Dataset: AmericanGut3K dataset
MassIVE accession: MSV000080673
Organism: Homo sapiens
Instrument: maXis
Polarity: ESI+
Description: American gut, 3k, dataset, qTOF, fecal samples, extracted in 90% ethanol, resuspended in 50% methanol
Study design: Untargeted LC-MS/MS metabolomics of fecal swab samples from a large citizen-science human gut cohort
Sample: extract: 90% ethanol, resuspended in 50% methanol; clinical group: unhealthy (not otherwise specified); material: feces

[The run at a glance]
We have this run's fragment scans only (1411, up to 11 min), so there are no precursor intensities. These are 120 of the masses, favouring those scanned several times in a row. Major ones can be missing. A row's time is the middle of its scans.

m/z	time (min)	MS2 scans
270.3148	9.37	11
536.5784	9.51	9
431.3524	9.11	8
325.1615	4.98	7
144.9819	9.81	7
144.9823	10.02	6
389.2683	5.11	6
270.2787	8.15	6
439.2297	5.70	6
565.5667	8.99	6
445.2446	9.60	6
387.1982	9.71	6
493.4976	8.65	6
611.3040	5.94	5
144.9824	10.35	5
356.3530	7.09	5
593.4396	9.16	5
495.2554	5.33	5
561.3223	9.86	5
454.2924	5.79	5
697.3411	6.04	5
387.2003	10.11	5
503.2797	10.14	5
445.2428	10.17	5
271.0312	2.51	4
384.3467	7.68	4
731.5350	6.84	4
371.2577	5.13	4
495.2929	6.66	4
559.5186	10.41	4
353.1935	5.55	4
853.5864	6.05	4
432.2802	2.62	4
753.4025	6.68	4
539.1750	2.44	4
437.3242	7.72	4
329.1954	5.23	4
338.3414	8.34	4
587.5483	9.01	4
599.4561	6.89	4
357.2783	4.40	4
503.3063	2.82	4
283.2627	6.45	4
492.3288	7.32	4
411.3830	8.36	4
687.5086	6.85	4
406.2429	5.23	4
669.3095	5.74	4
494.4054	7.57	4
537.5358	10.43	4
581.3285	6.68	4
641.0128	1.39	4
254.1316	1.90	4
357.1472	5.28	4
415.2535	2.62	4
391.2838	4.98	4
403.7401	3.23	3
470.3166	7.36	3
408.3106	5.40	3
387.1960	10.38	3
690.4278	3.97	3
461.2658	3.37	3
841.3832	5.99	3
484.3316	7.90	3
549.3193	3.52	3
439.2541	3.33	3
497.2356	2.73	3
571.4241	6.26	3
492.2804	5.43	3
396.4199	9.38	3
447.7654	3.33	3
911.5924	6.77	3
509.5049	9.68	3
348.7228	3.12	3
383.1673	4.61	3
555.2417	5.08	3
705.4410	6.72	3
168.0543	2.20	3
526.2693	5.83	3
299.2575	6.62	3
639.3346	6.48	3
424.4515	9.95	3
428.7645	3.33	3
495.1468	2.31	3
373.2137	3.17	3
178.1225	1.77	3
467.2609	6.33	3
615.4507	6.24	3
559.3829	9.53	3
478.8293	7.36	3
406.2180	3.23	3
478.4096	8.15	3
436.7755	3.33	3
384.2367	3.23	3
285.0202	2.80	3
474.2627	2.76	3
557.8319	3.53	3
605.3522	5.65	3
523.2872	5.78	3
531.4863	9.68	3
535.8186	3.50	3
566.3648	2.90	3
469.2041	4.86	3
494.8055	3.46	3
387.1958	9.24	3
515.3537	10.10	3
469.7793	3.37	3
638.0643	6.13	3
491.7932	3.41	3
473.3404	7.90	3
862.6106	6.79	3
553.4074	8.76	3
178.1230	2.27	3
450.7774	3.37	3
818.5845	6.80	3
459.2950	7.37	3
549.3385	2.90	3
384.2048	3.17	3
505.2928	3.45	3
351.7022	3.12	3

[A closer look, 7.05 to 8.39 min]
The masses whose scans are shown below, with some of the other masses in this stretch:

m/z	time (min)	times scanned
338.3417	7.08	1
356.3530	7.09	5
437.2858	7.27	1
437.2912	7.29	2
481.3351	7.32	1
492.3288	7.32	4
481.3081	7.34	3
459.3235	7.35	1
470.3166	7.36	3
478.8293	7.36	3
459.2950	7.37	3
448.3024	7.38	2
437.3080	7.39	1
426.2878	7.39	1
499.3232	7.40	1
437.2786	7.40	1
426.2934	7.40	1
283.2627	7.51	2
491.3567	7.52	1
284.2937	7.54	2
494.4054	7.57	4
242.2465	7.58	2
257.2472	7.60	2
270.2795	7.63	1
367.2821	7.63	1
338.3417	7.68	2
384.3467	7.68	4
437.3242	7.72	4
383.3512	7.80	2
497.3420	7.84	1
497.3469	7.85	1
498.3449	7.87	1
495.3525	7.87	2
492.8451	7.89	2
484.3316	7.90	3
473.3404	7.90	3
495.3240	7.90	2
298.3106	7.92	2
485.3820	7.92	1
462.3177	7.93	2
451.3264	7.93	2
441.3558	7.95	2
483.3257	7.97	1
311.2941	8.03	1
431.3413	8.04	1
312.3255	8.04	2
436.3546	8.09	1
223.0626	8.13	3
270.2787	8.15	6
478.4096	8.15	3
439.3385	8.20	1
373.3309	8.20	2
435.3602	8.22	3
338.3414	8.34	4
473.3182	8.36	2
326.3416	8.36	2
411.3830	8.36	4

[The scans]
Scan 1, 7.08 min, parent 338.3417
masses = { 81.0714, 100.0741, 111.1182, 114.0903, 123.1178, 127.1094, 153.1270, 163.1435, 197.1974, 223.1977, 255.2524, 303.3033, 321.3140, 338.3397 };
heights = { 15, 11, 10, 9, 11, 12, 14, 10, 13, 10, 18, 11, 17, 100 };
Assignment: Composition C22H44NO+; not identified further. This scan alone may not settle the call.

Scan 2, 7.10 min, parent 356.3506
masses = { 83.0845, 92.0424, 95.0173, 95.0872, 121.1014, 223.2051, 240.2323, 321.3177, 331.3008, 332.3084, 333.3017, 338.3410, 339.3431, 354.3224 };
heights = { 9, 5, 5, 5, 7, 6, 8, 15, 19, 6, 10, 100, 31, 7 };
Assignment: Likely formula C22H45NO2 ([M+H]+, ion C22H46NO2+). Confidence 0.83.
Assigned peaks:
  83.0845 = C6H11+
  121.1014 = C9H13+
  240.2323 = C15H30NO+
  338.3410 = C22H44NO+ (H2O lost)

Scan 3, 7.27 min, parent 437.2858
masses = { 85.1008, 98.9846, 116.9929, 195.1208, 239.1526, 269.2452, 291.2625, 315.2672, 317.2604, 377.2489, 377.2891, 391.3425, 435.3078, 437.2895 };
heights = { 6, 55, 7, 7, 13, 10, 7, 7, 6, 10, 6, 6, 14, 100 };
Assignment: Ion formula probably C23H42NaO6+. This scan alone may not settle the call. Confidence 0.76.
Assigned peaks:
  85.1008 = C6H13+
  269.2452 = C17H33O2+
  377.2891 = C20H41O6+ (C3HNa lost)
  437.2895 = precursor

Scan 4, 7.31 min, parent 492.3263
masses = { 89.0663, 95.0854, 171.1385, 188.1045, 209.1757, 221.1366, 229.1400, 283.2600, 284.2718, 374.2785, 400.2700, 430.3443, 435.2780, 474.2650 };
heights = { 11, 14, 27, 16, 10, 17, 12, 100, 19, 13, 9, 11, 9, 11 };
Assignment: Low-mass fragments fit 171.1385 C10H19O2+, 95.0854 C7H11+.

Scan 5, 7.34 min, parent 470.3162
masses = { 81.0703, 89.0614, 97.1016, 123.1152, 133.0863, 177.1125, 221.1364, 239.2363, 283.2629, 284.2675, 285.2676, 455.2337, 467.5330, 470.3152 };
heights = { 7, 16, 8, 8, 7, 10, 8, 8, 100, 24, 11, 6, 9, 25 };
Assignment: Low-mass fragments fit 133.0863 C6H13O3+, 97.1016 C7H13+, 81.0703 C6H9+.

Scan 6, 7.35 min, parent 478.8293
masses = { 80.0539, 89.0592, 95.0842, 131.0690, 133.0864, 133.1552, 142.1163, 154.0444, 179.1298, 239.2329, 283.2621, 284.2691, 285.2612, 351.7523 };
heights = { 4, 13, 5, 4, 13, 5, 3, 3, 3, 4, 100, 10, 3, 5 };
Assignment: Low-mass fragments fit 133.0864 C6H13O3+, 89.0592 C4H9O2+.

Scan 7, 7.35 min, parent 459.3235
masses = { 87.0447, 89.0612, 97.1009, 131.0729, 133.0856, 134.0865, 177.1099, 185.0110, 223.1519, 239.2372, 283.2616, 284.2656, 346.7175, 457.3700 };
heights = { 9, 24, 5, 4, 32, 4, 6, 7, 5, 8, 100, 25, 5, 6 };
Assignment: Ion formula probably C27H43N2O4+. This scan alone may not settle the call. Confidence 0.57.
Assigned peaks:
  87.0447 = C4H7O2+
  97.1009 = C7H13+
  239.2372 = C16H31O+
  283.2616 = C18H35O2+

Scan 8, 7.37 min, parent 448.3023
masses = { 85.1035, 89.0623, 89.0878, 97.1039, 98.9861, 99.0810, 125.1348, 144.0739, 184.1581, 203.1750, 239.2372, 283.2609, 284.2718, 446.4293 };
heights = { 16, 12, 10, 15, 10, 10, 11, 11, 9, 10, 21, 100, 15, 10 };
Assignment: Ion formula probably C26H42NO5+. This scan alone may not settle the call. Confidence 0.84.
Assigned peaks:
  99.0810 = C6H11O+
  239.2372 = C16H31O+
  283.2609 = C18H35O2+

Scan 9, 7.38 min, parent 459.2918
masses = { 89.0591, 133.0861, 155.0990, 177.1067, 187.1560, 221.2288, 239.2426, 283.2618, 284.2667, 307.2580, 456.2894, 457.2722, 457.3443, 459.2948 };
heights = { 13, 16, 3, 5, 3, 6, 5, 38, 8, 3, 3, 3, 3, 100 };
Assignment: Ion formula probably C24H43O8+. This scan alone may not settle the call. Confidence 0.75.
Assigned peaks:
  89.0591 = C4H9O2+
  133.0861 = C6H13O3+
  283.2618 = C18H35O2+
  459.2948 = precursor

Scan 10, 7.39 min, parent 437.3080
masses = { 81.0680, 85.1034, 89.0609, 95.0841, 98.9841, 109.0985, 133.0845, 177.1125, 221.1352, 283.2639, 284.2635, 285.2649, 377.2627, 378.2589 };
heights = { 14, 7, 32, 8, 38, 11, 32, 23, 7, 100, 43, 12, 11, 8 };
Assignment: No confident match or formula.

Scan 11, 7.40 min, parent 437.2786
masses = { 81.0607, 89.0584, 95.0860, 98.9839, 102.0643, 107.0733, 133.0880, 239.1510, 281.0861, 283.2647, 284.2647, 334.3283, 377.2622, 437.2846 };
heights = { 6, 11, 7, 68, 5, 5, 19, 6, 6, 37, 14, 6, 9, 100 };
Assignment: Low-mass fragments fit 95.0860 C7H11+.

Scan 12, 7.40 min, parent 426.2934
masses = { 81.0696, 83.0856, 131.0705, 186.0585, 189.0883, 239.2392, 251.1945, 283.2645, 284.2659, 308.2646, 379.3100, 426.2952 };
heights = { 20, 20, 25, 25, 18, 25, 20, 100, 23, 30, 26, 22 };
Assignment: Low-mass fragments fit 131.0705 C6H11O3+, 83.0856 C6H11+, 81.0696 C6H9+.

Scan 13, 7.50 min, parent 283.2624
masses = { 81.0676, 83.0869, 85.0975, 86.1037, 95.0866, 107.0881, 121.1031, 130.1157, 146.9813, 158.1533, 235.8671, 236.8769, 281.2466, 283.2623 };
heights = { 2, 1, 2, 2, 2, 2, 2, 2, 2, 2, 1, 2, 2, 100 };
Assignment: Likely formula C18H34O2 ([M+H]+, ion C18H35O2+).

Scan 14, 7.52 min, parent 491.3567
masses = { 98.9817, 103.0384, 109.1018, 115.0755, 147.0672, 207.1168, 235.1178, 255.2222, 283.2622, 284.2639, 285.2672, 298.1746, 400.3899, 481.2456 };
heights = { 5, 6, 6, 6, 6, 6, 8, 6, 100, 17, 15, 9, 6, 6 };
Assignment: [M+H]+ of C26H50O8; a weak lead is CCCCCCCCCCCCCCCC(=O)OCCOCCOCCOCCOCC(=O)O or something close to it. This scan alone may not settle the call. Confidence 0.67.
Assigned peaks:
  103.0384 = C4H7O3+
  109.1018 = C8H13+
  115.0755 = C6H11O2+
  207.1168 = C16H15+
  235.1178 = C10H19O6+
  283.2622 = C18H35O2+

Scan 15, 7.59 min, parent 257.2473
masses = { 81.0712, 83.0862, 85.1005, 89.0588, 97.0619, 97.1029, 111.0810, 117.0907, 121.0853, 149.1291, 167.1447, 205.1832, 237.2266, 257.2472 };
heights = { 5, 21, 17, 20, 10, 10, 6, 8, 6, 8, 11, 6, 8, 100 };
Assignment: Composition C16H33O2+; not identified further.

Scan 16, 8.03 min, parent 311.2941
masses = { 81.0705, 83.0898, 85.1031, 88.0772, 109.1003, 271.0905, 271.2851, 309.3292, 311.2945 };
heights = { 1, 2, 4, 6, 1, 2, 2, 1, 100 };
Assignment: Likely formula C20H38O2 ([M+H]+, ion C20H39O2+).

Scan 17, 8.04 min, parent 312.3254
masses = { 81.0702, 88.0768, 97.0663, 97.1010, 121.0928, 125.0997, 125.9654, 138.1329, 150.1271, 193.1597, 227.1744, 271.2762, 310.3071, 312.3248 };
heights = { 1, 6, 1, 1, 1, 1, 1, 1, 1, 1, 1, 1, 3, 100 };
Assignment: Ion formula probably C20H42NO+. This scan alone may not settle the call.

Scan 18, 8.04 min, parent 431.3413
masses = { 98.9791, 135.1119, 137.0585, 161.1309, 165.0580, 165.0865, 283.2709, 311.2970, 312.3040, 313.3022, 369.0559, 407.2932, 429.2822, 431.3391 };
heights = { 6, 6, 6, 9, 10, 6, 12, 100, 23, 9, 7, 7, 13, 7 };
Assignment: Low-mass fragments fit 135.1119 C5H15N2O2+.

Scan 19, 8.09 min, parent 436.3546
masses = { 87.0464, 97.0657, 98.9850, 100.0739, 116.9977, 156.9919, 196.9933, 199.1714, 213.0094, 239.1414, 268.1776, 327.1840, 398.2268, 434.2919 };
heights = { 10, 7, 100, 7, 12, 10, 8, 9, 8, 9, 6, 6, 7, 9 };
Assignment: Ion formula probably C23H51NO4P+. This scan alone may not settle the call. Confidence 0.76.
Assigned peaks:
  98.9850 = H4O4P+

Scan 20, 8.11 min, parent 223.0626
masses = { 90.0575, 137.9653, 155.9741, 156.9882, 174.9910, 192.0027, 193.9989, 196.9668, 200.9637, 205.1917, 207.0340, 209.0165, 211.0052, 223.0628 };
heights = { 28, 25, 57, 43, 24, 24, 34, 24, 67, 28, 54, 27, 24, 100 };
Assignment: Ion formula probably C9H19S3+. This scan alone may not settle the call. Much of the strong signal is not assigned to this ion.

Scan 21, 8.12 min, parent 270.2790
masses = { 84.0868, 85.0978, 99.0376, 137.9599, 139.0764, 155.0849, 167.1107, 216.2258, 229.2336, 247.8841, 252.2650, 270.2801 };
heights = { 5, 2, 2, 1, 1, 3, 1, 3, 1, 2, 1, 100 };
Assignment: Ion formula probably C17H36NO+.

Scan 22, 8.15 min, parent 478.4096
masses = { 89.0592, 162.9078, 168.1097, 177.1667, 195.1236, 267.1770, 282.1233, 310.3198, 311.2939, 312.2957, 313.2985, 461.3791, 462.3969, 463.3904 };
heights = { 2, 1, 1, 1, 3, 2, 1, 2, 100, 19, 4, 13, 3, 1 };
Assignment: Composition C26H56NO6+; not identified further. Much of the strong signal is not assigned to this ion.

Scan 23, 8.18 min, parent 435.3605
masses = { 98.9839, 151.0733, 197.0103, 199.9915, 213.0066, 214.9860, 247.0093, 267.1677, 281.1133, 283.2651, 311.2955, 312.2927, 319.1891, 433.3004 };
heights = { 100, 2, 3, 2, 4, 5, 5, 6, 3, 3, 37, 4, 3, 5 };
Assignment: [M+H]+ of C24H51O4P; best candidate, uncertain: Tris(2-ethylhexyl)phosphate, CCCCC(CC)COP(=O)(OCC(CC)CCCC)OCC(CC)CCCC. Confidence 0.53. Class: Organic phosphoric acids and derivatives. This scan alone may not settle the call.
Chance of each structure for C24H51O4P [M+H]+:
  0.53 Tris(2-ethylhexyl)phosphate, CCCCC(CC)COP(=O)(OCC(CC)CCCC)OCC(CC)CCCC
  0.06 trioctyl phosphate, CCCCCCCCOP(=O)(OCCCCCCCC)OCCCCCCCC
  0.41 none of these
Assigned peaks:
  98.9839 = H4O4P+

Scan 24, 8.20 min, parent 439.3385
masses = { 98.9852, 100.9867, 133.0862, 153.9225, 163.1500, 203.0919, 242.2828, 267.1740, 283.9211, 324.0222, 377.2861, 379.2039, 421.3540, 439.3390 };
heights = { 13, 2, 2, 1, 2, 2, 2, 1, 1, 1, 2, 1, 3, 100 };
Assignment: Ion formula probably C24H48NaO5+. Another ion of the same compound would help confirm this.

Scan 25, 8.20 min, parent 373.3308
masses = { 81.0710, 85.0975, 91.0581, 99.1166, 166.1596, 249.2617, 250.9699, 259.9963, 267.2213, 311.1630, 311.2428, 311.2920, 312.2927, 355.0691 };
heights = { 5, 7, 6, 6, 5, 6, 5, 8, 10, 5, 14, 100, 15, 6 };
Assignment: Ion formula probably C22H45O4+. Confidence 0.87.
Chance of each structure for C22H44O4 [M+H]+:
  0.36 2-(2-hydroxyethoxy)ethyl octadecanoate, CCCCCCCCCCCCCCCCCC(=O)OCCOCCO
  0.17 2-(2-hydroxyethoxy)ethyl 16-methylheptadecanoate, CC(C)CCCCCCCCCCCCCCC(=O)OCCOCCO
  0.04 2-hydroxy-1-(2-hydroxyethoxy)icosan-3-one, CCCCCCCCCCCCCCCCCC(=O)C(O)COCCO
  0.04 2-[2-(2-hydroxyethoxy)ethyl]octadecanoic acid, CCCCCCCCCCCCCCCCC(CCOCCO)C(=O)O
  0.04 2-(2-hydroxyethoxy)ethyl 2-octyldecanoate, CCCCCCCCC(CCCCCCCC)C(=O)OCCOCCO
  0.35 none of these
Assigned peaks:
  99.1166 = C7H15+
  311.2920 = C20H39O2+ (C2H6O2 lost)

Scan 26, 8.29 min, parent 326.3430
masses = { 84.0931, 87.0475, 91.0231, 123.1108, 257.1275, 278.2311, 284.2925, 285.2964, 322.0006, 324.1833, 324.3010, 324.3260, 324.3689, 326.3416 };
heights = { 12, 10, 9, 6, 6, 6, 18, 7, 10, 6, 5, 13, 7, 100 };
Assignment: Composition C21H44NO+; not identified further. This scan alone may not settle the call.

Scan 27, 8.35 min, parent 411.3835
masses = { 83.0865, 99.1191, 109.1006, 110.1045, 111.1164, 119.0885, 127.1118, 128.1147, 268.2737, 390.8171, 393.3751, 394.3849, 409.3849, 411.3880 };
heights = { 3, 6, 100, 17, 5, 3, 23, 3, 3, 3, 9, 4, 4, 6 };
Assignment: Likely formula C26H50O3 ([M+H]+, ion C26H51O3+). This scan alone may not settle the call. Confidence 0.72.
Assigned peaks:
  109.1006 = C8H13+
  111.1164 = C8H15+
  127.1118 = C8H15O+

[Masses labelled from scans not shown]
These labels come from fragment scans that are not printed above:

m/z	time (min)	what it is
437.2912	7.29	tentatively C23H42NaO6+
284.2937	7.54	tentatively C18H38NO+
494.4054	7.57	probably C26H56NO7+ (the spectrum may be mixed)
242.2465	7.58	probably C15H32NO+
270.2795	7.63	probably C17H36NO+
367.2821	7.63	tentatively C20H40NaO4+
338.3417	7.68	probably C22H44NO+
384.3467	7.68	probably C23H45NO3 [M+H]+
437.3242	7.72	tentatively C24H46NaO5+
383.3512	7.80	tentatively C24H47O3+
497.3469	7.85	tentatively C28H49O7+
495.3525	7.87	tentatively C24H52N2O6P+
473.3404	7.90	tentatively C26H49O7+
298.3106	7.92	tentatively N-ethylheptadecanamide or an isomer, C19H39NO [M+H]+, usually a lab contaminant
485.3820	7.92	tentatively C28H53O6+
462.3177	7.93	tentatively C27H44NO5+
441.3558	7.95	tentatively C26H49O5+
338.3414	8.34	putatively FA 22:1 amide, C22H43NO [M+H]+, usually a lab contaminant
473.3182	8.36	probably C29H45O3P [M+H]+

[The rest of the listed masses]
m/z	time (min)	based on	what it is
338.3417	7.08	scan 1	probably C22H44NO+
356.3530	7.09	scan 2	probably C22H45NO2 [M+H]+
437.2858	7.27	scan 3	tentatively C23H42NaO6+
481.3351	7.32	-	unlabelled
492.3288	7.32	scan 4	unlabelled
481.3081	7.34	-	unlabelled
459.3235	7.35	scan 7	tentatively C27H43N2O4+
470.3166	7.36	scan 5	unlabelled
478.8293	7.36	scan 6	unlabelled
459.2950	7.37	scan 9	tentatively C24H43O8+
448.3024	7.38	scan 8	tentatively C26H42NO5+
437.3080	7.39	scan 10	unlabelled
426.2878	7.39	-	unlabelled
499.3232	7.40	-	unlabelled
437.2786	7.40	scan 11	unlabelled
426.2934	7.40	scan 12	unlabelled
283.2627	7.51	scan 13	probably C18H34O2 [M+H]+
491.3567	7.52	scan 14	tentatively CCCCCCCCCCCCCCCC(=O)OCCOCCOCCOCCOCC(=O)O or an isomer, C26H50O8 [M+H]+, usually a lab contaminant
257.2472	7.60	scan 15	probably C16H33O2+
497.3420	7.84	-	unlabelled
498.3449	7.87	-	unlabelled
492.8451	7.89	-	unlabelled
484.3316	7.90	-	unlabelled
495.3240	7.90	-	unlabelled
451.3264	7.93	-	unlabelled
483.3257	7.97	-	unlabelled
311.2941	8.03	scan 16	probably C20H38O2 [M+H]+
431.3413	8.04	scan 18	unlabelled
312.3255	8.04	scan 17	tentatively C20H42NO+
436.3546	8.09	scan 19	tentatively C23H51NO4P+
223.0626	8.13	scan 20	tentatively C9H19S3+ (the spectrum may be mixed)
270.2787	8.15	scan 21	tentatively C17H36NO+
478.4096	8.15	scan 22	probably C26H56NO6+ (the spectrum may be mixed)
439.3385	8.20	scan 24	tentatively C24H48NaO5+
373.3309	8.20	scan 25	tentatively C22H45O4+
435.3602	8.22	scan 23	tentatively Tris(2-ethylhexyl)phosphate, C24H51O4P [M+H]+, usually a lab contaminant
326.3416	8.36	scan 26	probably C21H44NO+
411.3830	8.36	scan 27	probably C26H50O3 [M+H]+